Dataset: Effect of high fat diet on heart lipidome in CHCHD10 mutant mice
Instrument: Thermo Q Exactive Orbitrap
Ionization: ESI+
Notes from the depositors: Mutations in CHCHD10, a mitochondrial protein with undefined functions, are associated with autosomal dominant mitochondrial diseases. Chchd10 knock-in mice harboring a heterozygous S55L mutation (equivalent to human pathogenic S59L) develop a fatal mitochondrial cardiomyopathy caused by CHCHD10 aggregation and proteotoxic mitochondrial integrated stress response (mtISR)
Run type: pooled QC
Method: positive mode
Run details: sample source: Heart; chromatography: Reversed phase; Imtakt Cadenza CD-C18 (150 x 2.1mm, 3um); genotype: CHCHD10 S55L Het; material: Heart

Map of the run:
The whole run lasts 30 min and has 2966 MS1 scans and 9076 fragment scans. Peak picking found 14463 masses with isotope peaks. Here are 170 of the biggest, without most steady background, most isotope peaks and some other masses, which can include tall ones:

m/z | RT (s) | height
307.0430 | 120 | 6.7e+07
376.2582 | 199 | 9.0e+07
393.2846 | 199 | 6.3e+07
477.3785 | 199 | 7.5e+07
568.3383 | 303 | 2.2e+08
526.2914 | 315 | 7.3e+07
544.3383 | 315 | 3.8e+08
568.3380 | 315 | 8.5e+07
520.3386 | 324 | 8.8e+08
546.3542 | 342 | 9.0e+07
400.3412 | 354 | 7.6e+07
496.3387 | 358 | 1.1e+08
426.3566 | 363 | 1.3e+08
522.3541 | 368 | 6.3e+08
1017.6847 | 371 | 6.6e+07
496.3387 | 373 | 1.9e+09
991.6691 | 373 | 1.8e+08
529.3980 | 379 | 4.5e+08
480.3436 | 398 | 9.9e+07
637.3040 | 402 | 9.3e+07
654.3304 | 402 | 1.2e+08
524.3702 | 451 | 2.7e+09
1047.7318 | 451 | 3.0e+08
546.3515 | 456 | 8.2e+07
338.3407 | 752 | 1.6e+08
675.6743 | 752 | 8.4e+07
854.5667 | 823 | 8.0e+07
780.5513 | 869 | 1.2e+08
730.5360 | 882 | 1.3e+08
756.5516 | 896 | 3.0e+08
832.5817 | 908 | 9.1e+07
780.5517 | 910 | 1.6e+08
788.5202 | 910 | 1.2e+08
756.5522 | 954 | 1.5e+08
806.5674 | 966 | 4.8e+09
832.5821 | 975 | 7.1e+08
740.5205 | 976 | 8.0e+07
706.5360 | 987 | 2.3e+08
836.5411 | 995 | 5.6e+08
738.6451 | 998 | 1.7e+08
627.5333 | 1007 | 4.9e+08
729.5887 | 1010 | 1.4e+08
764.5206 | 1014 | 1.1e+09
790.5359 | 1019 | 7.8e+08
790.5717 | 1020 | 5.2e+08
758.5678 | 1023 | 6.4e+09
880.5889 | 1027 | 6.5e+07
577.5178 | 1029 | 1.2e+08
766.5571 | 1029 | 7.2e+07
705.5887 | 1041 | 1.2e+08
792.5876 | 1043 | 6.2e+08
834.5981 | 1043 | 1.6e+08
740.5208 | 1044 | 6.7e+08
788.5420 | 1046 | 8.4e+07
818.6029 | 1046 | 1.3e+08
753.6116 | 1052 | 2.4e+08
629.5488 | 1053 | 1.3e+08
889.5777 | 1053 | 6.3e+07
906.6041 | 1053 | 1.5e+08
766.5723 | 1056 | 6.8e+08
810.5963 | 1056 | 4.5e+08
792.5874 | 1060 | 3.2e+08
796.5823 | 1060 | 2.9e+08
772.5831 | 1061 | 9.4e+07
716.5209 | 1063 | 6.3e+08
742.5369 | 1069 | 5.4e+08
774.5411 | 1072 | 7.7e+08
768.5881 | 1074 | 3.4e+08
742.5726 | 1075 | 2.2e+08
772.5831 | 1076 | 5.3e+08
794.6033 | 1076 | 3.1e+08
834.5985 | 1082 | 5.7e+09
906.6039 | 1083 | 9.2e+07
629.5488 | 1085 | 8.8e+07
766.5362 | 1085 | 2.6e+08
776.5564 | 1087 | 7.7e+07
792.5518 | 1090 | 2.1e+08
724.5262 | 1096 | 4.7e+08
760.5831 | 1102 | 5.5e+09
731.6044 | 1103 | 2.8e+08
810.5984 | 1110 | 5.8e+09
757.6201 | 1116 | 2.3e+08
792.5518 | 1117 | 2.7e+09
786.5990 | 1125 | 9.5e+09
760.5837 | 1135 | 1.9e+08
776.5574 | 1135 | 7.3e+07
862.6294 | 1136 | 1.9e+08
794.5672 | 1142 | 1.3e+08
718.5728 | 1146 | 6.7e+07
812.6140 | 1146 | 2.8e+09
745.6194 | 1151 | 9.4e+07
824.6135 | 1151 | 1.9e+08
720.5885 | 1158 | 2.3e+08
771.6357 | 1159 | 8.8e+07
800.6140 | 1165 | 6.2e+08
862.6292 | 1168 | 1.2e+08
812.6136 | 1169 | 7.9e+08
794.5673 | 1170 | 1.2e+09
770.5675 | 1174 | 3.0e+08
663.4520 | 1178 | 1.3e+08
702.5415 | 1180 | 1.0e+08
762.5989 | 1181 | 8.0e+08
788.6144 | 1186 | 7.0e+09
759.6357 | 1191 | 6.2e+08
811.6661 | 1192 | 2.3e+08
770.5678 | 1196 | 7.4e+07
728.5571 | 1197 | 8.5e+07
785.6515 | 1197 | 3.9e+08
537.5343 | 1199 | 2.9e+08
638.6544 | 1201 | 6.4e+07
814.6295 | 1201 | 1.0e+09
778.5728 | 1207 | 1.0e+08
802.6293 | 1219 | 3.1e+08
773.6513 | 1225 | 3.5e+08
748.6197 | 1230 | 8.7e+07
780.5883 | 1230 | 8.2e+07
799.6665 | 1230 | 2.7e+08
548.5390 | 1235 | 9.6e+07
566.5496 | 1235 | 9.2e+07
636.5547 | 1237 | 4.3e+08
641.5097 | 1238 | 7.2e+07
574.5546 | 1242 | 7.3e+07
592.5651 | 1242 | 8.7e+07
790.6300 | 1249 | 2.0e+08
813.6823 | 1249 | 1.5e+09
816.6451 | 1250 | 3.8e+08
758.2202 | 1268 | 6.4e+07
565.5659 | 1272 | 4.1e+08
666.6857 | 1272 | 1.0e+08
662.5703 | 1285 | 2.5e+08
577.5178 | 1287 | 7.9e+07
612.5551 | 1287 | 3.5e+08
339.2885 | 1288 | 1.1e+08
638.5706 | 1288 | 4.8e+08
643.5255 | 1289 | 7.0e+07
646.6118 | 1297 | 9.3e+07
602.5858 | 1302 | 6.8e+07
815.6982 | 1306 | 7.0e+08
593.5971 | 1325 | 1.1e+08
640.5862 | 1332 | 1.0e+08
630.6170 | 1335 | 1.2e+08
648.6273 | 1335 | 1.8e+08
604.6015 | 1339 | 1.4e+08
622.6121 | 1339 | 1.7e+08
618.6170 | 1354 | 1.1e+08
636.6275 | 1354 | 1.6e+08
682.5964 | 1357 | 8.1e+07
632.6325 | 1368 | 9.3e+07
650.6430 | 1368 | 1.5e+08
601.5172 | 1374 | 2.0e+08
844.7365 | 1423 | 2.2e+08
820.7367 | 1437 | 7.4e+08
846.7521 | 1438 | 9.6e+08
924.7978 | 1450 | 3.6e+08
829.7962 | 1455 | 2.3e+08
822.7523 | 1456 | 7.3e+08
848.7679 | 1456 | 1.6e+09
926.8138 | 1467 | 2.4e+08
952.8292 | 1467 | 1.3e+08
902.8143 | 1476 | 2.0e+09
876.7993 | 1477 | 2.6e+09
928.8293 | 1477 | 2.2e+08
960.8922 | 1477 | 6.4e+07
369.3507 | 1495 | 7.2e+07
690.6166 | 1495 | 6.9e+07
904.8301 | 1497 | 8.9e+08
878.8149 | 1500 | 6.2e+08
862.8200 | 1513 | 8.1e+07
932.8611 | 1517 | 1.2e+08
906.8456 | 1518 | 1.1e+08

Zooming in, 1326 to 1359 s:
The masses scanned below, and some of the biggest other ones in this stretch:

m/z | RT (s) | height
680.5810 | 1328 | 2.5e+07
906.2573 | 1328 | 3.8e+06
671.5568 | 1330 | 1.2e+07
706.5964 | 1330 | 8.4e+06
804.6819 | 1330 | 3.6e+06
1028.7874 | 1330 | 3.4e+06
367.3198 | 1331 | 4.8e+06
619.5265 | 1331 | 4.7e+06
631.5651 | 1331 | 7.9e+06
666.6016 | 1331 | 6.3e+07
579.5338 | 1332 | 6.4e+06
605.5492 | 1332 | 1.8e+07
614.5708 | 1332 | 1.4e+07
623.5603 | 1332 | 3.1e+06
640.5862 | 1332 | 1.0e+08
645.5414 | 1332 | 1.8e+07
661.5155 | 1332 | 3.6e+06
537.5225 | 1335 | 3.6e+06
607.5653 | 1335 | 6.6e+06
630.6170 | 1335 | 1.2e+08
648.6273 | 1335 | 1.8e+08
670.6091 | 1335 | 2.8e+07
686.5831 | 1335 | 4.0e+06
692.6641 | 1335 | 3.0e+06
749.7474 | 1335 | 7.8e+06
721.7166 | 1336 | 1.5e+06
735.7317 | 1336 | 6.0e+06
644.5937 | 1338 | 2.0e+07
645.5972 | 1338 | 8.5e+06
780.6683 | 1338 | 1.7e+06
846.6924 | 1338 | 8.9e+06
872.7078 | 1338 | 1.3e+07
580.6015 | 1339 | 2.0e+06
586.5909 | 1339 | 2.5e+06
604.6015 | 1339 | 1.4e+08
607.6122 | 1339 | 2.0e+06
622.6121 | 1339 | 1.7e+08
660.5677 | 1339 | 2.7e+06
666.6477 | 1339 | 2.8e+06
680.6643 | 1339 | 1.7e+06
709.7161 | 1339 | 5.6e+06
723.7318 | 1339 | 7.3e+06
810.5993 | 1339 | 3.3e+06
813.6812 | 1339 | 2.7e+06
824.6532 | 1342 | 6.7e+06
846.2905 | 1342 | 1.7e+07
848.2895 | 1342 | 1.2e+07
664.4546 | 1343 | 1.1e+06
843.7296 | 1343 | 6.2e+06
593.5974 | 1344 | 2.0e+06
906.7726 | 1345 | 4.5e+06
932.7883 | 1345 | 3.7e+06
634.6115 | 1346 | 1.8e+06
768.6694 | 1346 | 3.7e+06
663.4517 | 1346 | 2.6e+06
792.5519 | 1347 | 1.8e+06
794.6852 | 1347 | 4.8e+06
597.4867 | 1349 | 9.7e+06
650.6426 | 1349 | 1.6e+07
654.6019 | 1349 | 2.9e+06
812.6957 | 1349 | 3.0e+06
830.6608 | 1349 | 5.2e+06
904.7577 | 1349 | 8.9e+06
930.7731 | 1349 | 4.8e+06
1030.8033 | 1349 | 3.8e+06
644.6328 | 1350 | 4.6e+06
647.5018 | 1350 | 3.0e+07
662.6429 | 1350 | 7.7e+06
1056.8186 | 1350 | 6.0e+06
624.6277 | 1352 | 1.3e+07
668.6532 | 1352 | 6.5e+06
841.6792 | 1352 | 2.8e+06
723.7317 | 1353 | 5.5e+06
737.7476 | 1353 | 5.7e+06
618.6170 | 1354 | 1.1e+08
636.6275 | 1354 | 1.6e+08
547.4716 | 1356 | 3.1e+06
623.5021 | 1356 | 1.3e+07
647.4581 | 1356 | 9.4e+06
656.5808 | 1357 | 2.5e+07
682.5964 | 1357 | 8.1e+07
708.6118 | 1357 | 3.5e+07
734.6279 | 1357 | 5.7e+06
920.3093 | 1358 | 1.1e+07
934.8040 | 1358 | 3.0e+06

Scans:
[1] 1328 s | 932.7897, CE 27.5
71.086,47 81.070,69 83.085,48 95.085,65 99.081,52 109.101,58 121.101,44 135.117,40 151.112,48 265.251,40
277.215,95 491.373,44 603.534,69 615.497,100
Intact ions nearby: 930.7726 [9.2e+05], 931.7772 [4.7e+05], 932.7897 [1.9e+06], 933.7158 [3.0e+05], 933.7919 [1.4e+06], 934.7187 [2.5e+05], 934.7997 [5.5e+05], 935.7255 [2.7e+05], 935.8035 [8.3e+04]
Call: Ion formula C57H106NO8+; adduct and structure open. Likely class: Glycerolipids. A better scan would help confirm this.

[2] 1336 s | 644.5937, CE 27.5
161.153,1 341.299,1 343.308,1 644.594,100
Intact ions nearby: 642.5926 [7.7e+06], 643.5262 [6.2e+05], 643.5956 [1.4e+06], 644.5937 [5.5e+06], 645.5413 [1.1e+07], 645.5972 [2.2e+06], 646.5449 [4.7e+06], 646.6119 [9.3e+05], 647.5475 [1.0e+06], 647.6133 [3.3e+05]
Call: Lipid Cer 40:1;O2 (C40H79NO3, [M+Na]+); chains and positions are not fixed. This ion alone may not settle the call.

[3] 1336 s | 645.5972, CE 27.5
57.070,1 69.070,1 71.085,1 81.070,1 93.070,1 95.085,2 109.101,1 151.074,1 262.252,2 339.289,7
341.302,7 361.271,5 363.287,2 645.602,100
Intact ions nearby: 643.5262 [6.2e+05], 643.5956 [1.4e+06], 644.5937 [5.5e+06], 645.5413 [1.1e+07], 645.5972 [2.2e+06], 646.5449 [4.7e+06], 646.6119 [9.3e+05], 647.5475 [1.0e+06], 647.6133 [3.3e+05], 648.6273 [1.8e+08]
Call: Small ions: 109.101 C8H13+, 95.085 C7H11+, 93.070 C7H9+, 81.070 C6H9+, 69.070 C5H9+. The spectrum may be mixed.

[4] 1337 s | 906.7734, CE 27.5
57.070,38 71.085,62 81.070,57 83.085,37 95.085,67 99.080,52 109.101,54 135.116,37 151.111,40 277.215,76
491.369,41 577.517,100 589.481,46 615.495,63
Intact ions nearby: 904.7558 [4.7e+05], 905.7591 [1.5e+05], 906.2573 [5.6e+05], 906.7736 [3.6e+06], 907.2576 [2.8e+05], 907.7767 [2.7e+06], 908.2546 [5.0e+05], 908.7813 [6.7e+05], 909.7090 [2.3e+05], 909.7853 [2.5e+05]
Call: Small ions: 109.101 C8H13+, 99.080 C6H11O+, 95.085 C7H11+, 81.070 C6H9+, 71.085 C5H11+.

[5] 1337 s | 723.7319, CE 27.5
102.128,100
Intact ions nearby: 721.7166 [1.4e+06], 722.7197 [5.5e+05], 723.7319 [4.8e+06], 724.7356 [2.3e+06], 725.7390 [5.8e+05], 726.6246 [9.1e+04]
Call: Level 4: C46H94N2O3 | [M+H]+.

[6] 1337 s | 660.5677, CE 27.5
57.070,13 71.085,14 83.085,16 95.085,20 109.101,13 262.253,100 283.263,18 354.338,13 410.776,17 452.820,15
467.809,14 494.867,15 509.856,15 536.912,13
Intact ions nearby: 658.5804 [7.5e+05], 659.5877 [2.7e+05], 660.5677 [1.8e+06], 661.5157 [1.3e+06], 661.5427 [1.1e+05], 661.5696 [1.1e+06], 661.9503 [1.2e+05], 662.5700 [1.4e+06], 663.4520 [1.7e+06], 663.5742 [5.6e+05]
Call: Elutes with scan 2, and together they fit one molecule, C40H79NO3, as [M+Na]+ there and [M+K]+ here. Lipid Cer 40:1;O2 (C40H79NO3, [M+K]+); chains and positions are not fixed. This ion alone may not settle the call.

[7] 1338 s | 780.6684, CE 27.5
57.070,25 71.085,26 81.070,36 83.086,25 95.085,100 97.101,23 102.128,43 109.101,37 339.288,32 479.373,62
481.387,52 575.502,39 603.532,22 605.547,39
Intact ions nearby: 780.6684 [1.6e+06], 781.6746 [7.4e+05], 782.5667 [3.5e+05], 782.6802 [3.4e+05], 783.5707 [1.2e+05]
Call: Small ions: 109.101 C8H13+, 102.128 C6H16N+, 95.085 C7H11+, 81.070 C6H9+, 71.085 C5H11+.

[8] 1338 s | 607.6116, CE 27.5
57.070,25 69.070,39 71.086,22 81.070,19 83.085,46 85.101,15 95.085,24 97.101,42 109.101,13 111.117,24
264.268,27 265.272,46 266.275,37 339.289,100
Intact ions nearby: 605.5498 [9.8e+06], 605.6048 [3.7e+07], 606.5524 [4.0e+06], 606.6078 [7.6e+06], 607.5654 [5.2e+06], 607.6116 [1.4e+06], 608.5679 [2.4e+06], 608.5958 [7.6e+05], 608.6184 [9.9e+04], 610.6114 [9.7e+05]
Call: Small ions: 111.117 C8H15+, 97.101 C7H13+, 83.085 C6H11+, 69.070 C5H9+, 57.070 C4H9+. The spectrum may be mixed.

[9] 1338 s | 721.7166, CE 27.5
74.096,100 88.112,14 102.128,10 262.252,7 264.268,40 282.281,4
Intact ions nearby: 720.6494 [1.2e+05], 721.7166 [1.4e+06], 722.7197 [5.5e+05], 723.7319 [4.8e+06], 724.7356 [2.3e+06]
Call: Ranked ion formulas (unconfirmed): C46H93N2O3+ 0.69. Top candidate: [M+H]+ of C46H92N2O3. Assuming C46H93N2O3+: fragment formulas: 264.268 C18H34N+, 262.252 C18H32N+, 102.128 C6H16N+, 88.112 C5H14N+, 74.096 C4H12N+.

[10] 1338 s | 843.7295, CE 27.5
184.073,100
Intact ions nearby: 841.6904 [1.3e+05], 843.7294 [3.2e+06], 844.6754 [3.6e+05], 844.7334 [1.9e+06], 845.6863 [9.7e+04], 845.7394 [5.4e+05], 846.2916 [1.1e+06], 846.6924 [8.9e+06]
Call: Ion formula C49H100N2O6P+; adduct and structure open.

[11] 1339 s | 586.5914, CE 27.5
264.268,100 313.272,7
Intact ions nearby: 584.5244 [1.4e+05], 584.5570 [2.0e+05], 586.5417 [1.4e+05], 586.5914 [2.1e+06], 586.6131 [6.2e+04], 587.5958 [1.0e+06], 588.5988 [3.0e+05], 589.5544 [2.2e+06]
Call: Ion formula C40H76NO+; adduct and structure open. Likely class: Sphingolipids.

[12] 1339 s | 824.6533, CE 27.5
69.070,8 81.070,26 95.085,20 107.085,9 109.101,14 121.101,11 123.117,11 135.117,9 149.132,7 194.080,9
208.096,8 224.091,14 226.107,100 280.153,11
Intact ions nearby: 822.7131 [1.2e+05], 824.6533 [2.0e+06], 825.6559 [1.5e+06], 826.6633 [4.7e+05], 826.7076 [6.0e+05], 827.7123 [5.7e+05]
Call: Small ions: 123.117 C9H15+, 121.101 C9H13+, 109.101 C8H13+, 95.085 C7H11+, 81.070 C6H9+.

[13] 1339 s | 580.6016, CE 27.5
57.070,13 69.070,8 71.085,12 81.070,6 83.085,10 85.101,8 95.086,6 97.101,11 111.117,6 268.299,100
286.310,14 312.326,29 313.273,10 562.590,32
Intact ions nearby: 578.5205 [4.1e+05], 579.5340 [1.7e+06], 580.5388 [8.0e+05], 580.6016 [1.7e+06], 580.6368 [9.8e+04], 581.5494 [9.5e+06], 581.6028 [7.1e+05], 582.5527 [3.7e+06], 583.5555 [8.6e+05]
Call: Likely formula C38H77NO2 ([M+H]+, ion C38H78NO2+).
Possible structures for C38H77NO2 [M+H]+ (probability):
N-[(2S,3R)-3-hydroxyoctadecan-2-yl]icosanamide, CCCCCCCCCCCCCCCCCCCC(=O)NC(C)C(O)CCCCCCCCCCCCCCC (0.28)
N-(1-hydroxyoctadecan-2-yl)icosanamide, CCCCCCCCCCCCCCCCCCCC(=O)NC(CO)CCCCCCCCCCCCCCCC (0.07)
other (0.65)

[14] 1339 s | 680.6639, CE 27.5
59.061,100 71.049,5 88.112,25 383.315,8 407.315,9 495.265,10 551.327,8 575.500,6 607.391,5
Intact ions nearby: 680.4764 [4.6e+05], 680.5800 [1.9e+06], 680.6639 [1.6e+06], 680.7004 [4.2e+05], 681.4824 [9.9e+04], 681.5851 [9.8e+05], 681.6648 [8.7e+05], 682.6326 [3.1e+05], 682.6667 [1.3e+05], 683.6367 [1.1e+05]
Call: Small ions: 88.112 C5H14N+, 71.049 C4H7O+, 59.061 C2H7N2+. Ranked ion formulas (unconfirmed): C42H86N3O3+ 0.23. The spectrum may be mixed.

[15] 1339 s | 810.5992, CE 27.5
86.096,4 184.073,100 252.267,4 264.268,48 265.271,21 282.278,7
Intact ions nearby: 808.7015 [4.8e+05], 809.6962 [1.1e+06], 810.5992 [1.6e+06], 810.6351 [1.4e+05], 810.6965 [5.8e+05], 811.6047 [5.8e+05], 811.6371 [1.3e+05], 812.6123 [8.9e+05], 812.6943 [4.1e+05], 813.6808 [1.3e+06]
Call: Lipid PC 38:4 (C46H84NO8P, [M+H]+); chains and positions are not fixed.

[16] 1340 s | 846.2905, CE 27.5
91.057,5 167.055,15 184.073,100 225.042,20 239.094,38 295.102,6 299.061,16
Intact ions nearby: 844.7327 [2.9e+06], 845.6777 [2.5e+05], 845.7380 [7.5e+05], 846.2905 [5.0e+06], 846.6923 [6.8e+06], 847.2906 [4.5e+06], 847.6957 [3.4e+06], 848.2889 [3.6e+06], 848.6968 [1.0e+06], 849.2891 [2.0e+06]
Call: Likely siloxane background ion. A better scan would help confirm this. The spectrum may be mixed.

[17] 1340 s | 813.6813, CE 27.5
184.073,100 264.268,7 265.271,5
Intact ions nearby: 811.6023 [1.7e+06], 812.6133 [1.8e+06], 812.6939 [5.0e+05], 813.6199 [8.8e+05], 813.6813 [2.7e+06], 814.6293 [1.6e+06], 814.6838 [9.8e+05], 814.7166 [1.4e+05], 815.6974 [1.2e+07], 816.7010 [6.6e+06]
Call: Fragments are those of a sphingomyelin. Mass fits SM 42:2;O2, C47H93N2O6P, as [M+H]+.

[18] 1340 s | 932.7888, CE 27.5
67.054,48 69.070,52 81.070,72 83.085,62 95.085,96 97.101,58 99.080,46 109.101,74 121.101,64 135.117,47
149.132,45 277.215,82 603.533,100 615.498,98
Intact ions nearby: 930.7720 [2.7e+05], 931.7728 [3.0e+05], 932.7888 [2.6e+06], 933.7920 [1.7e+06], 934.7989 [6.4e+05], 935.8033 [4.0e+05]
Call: Best ion formula, uncertain: C57H106NO8+.

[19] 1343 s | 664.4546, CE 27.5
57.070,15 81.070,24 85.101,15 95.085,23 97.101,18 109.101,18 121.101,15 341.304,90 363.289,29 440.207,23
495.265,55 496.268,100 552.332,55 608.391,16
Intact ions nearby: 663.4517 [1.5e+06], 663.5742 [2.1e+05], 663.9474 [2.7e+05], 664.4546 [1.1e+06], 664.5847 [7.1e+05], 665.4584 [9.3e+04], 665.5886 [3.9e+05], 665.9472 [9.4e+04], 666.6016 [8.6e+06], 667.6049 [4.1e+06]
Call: Losses from the precursor: C4H8 to 608.391. Best ion formula, uncertain: C42H64O4P+. What was isolated is the M+1 isotope of that ion.

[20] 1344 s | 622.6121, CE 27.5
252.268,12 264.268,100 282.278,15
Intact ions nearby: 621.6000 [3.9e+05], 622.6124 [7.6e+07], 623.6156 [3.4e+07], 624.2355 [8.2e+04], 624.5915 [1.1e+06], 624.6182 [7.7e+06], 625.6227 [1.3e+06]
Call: Comes out with scan 2, and together they fit one molecule, C40H79NO3, as [M+Na]+ there and [M+H]+ here. ceramide; Cer 18:1;O2/22:0; C40H79NO3; [M+H]+.

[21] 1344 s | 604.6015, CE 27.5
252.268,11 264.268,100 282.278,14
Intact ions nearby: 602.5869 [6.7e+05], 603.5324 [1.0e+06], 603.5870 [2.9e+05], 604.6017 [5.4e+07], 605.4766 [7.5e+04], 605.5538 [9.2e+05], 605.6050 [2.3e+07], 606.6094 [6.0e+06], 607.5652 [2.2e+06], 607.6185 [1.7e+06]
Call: Fragments: 282.278 C18H36NO+, 264.268 C18H34N+, 252.268 C17H34N+. Cer 18:1;O2/22:0, C40H79NO3, [M+H-H2O]+; ceramide by its class-specific fragments.

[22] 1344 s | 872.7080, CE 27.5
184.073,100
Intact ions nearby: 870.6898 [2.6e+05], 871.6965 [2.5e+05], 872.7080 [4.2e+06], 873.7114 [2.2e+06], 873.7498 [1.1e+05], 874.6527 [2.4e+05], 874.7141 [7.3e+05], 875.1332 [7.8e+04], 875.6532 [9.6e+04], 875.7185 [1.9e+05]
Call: Likely formula C50H98NO8P ([M+H]+, ion C50H99NO8P+). Likely class: Glycerophospholipids.

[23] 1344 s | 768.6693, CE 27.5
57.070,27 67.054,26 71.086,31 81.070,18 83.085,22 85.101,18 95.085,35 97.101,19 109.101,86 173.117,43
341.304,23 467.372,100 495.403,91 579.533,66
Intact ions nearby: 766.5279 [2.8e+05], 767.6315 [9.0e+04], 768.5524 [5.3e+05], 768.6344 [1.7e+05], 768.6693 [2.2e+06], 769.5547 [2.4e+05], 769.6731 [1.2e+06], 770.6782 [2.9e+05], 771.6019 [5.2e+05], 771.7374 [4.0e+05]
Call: Best ion formula, uncertain: C46H90NO7+.

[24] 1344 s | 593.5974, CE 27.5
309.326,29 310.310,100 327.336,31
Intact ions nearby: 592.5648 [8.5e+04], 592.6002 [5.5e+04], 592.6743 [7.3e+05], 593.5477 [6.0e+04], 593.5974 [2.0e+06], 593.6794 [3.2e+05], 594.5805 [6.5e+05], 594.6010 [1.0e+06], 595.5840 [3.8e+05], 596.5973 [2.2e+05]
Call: Assigned ions: 327.336 C20H43N2O+, 310.310 C20H40NO+, 309.326 C20H41N2+. [M+H]+ of C38H76N2O2; probably CCCCCCCCCCCCCCCCCC(=O)NCCNC(=O)CCCCCCCCCCCCCCCCC or a near isomer. Likely class: Fatty Acyls.

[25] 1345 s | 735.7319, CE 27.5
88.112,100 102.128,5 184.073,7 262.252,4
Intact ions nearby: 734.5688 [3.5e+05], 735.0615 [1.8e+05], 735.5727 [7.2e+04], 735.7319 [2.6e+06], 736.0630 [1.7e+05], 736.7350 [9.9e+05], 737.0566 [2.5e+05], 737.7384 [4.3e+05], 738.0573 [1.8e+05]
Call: Small ions: 88.112 C5H14N+. Ranked ion formulas (unconfirmed): C47H95N2O3+ 0.62. Top candidate: [M+H]+ of C47H94N2O3.

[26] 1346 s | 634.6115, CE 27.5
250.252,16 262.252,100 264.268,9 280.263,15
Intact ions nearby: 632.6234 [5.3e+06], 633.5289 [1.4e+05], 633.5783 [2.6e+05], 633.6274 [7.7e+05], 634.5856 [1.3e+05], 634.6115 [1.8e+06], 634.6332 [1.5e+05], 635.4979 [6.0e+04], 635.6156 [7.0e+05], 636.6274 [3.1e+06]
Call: Peaks explained: 280.263 C18H34NO+, 262.252 C18H32N+, 250.252 C17H32N+. Likely formula C41H79NO3 ([M+H]+, ion C41H80NO3+). Likely class: Fatty Acyls.

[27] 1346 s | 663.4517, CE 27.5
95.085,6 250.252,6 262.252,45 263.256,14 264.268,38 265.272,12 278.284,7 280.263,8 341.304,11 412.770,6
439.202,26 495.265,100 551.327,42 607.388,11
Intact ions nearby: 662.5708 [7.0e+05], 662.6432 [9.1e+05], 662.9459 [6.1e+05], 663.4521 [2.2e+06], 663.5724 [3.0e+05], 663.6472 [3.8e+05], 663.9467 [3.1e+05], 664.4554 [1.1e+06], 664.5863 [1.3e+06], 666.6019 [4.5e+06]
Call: Losses from the precursor: C4H8 to 607.388. Assigned ions: 551.327 C34H48O4P+, 495.265 C30H40O4P+, 439.202 C26H32O4P+. [M+H]+ of C42H63O4P; probably Tris(2,4-di-tert-butylphenyl)phosphate, CC(C)(C)c1ccc(OP(=O)(Oc2ccc(C(C)(C)C)cc2C(C)(C)C)Oc2ccc(C(C)(C)C)cc2C(C)(C)C)c(C(C)(C)C)c1 or a near isomer.
Possible structures for C42H63O4P [M+H]+ (probability):
Tris(2,4-di-tert-butylphenyl)phosphate, CC(C)(C)c1ccc(OP(=O)(Oc2ccc(C(C)(C)C)cc2C(C)(C)C)Oc2ccc(C(C)(C)C)cc2C(C)(C)C)c(C(C)(C)C)c1 (0.29)
tris(3,5-ditert-butylphenyl) phosphate, CC(C)(C)c1cc(OP(=O)(Oc2cc(C(C)(C)C)cc(C(C)(C)C)c2)Oc2cc(C(C)(C)C)cc(C(C)(C)C)c2)cc(C(C)(C)C)c1 (0.05)
tris(3,4-ditert-butylphenyl) phosphate, CC(C)(C)c1ccc(OP(=O)(Oc2ccc(C(C)(C)C)c(C(C)(C)C)c2)Oc2ccc(C(C)(C)C)c(C(C)(C)C)c2)cc1C(C)(C)C (0.03)
other (0.63)

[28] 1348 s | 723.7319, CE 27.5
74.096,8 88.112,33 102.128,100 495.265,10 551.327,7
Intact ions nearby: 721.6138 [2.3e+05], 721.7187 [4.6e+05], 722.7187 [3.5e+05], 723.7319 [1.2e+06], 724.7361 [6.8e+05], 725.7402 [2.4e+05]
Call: Level 4: C46H94N2O3 | [M+H]+.

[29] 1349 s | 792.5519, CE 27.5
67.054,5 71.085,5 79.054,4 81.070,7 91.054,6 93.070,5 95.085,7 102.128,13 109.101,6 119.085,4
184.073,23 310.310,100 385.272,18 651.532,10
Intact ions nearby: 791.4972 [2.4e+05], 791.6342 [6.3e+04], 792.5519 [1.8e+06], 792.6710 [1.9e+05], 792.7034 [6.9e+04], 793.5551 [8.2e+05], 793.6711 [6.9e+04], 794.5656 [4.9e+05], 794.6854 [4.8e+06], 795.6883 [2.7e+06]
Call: Fragments: 385.272 C25H37O3+, 310.310 C20H40NO+, 102.128 C6H16N+. Ion formula C45H79NO8P+; adduct and structure open. Likely class: Glycerophospholipids.

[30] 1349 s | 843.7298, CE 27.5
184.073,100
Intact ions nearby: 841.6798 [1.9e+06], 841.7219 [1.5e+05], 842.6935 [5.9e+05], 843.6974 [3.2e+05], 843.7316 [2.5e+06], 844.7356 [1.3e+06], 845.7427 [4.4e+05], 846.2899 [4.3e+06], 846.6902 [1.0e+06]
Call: Ion formula C49H100N2O6P+; adduct and structure open.

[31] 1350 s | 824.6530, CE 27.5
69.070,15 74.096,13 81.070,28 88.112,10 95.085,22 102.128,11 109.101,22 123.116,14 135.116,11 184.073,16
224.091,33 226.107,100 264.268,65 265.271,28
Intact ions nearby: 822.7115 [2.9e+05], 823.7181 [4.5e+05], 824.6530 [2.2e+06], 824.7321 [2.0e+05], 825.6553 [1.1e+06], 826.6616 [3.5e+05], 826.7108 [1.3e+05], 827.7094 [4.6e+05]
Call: Small ions: 123.116 C9H15+, 109.101 C8H13+, 95.085 C7H11+, 81.070 C6H9+, 69.070 C5H9+.

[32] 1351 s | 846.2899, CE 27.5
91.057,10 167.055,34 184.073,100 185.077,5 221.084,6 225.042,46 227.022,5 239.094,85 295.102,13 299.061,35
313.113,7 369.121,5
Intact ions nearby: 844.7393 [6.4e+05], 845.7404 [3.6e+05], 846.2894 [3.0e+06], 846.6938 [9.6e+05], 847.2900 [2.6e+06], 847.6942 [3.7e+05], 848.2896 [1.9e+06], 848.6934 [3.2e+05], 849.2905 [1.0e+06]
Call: Likely siloxane background ion. A better scan would help confirm this.

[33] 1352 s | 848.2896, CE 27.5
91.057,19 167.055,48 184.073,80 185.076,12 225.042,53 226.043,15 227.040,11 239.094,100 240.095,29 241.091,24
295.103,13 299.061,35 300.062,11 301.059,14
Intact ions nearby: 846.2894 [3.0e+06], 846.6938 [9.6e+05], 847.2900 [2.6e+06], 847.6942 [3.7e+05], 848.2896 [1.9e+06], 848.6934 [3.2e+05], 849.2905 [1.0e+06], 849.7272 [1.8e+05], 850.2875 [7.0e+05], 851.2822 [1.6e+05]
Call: No annotation.

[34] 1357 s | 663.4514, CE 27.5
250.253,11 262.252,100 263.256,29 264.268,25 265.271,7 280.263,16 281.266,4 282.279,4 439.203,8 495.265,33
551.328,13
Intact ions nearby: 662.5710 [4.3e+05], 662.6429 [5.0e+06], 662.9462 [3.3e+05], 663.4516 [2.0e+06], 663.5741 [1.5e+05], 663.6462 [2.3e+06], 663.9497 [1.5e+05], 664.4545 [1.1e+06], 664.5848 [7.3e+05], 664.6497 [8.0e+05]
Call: Peaks explained: 551.328 C34H48O4P+, 495.265 C30H40O4P+, 439.203 C26H32O4P+. Best ion formula, uncertain: C42H64O4P+. Some main peaks are unassigned, so the spectrum may be mixed. The spectrum may be mixed.

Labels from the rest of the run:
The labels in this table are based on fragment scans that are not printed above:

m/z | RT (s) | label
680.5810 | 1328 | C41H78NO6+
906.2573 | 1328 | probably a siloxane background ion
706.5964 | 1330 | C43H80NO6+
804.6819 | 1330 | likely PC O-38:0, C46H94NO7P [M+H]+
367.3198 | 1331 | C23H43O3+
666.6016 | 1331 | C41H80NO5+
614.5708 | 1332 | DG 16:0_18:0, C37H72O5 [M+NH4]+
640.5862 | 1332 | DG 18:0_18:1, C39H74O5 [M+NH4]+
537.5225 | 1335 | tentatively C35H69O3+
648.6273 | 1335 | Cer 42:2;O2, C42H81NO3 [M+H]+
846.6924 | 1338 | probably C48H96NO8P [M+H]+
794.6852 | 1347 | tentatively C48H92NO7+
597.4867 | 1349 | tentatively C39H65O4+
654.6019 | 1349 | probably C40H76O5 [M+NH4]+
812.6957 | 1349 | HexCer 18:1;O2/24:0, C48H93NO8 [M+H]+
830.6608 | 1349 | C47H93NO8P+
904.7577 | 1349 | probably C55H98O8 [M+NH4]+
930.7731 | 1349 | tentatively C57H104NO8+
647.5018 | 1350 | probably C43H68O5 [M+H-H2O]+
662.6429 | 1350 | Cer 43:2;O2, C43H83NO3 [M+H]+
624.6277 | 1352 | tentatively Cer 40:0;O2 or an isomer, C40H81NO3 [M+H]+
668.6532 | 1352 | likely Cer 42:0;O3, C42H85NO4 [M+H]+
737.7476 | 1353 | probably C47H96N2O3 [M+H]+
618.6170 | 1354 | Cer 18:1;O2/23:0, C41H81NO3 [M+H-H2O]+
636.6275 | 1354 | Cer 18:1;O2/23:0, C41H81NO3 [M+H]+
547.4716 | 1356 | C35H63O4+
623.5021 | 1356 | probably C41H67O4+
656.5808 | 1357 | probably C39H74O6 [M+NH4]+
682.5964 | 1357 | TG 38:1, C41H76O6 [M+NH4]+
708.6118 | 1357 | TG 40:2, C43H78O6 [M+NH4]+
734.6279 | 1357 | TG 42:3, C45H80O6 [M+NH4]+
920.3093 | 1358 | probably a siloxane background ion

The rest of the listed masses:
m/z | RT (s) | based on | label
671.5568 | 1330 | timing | probably [M+Na]+ of the molecule that gives 666.6016 (C41H76O5)
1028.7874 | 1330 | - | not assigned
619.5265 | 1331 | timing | probably [M+Na]+ of the molecule that gives 614.5708 (DG 16:0_18:0)
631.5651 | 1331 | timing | probably [M+H-H2O]+ of the molecule that gives 666.6016 (C41H76O5)
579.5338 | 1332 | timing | probably [M+H-H2O]+ of the molecule that gives 614.5708 (DG 16:0_18:0)
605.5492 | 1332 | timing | probably [M+H-H2O]+ of the molecule that gives 640.5862 (DG 18:0_18:1)
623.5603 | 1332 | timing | probably [M+H]+ of the molecule that gives 640.5862 (DG 18:0_18:1)
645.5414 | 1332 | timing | probably [M+Na]+ of the molecule that gives 640.5862 (DG 18:0_18:1)
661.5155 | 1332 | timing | probably [M+K]+ of the molecule that gives 640.5862 (DG 18:0_18:1)
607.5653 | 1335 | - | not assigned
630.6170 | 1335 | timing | probably [M+H-H2O]+ of the molecule that gives 648.6273 (Cer 42:2;O2)
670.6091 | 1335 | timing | probably [M+Na]+ of the molecule that gives 648.6273 (Cer 42:2;O2)
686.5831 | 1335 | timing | probably [M+K]+ of the molecule that gives 648.6273 (Cer 42:2;O2)
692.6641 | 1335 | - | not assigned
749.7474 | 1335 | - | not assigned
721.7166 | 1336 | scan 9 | not assigned
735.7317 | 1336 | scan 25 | not assigned
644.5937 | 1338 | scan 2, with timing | probably [M+Na]+ of the molecule that gives 622.6121 (Cer 18:1;O2/22:0)
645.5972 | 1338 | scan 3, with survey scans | probably an isotope peak of 644.5937
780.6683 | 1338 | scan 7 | not assigned
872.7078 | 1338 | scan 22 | probably C50H98NO8P [M+H]+
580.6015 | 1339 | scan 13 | probably C38H77NO2 [M+H]+
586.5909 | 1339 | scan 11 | C40H76NO+
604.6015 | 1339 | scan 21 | Cer 18:1;O2/22:0, C40H79NO3 [M+H-H2O]+
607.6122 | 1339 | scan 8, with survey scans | probably an isotope peak of 604.6015
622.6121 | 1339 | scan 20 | Cer 18:1;O2/22:0, C40H79NO3 [M+H]+
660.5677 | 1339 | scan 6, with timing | probably [M+K]+ of the molecule that gives 622.6121 (Cer 18:1;O2/22:0)
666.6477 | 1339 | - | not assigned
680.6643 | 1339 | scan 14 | not assigned
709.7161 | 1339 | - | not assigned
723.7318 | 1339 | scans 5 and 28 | probably C46H94N2O3 [M+H]+
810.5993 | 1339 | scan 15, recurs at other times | PC 38:4, C46H84NO8P [M+H]+ (perhaps background, or a peak's tail)
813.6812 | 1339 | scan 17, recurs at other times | SM 42:2;O2, C47H93N2O6P [M+H]+ (perhaps background, or a peak's tail)
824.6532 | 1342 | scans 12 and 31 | not assigned
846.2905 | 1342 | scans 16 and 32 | probably a siloxane background ion
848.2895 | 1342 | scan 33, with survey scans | probably an isotope peak of 846.2905
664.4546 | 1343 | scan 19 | perhaps an isotope peak of C42H64O4P+
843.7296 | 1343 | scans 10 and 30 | C49H100N2O6P+
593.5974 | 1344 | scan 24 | likely CCCCCCCCCCCCCCCCCC(=O)NCCNC(=O)CCCCCCCCCCCCCCCCC or an isomer, C38H76N2O2 [M+H]+, usually a lab contaminant
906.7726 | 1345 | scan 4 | not assigned
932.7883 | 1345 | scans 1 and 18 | probably C57H106NO8+
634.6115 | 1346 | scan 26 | probably C41H79NO3 [M+H]+
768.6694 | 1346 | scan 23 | tentatively C46H90NO7+
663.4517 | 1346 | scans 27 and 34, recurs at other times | likely Tris(2,4-di-tert-butylphenyl)phosphate or an isomer, C42H63O4P [M+H]+, usually a lab contaminant (perhaps background, or a peak's tail)
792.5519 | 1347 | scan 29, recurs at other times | C45H79NO8P+ (perhaps background, or a peak's tail)
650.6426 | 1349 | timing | probably [M+H-H2O]+ of the molecule that gives 668.6532 (likely Cer 42:0;O3)
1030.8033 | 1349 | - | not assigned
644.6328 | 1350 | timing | probably [M+H-H2O]+ of the molecule that gives 662.6429 (Cer 43:2;O2)
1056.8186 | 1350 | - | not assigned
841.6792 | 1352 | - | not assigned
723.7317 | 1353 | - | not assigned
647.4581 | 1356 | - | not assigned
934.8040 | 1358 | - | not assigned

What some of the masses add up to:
- At 1331 s, 3 masses probably come from one molecule, C41H76O5: 666.6016 [M+NH4]+, 671.5568 [M+Na]+ and 631.5651 [M+H-H2O]+.
- At 1332 s, 5 masses probably come from one molecule, DG 18:0_18:1 (C39H74O5): 640.5862 [M+NH4]+, 623.5603 [M+H]+, 645.5414 [M+Na]+, 661.5155 [M+K]+ and 605.5492 [M+H-H2O]+.
- At 1332 s, 3 masses probably come from one molecule, DG 16:0_18:0 (C37H72O5): 614.5708 [M+NH4]+, 619.5265 [M+Na]+ and 579.5338 [M+H-H2O]+.
- At 1335 s, 4 masses probably come from one molecule, Cer 42:2;O2 (C42H81NO3): 648.6273 [M+H]+, 670.6091 [M+Na]+, 686.5831 [M+K]+ and 630.6170 [M+H-H2O]+.
- At 1339 s, 3 masses probably come from one molecule, Cer 18:1;O2/22:0 (C40H79NO3): 622.6121 [M+H]+, 644.5937 [M+Na]+ and 660.5677 [M+K]+.
- At 1350 s, 2 masses probably come from one molecule, Cer 43:2;O2 (C43H83NO3): 662.6429 [M+H]+ and 644.6328 [M+H-H2O]+.
- At 1352 s, 2 masses probably come from one molecule, likely Cer 42:0;O3 (C42H85NO4): 668.6532 [M+H]+ and 650.6426 [M+H-H2O]+.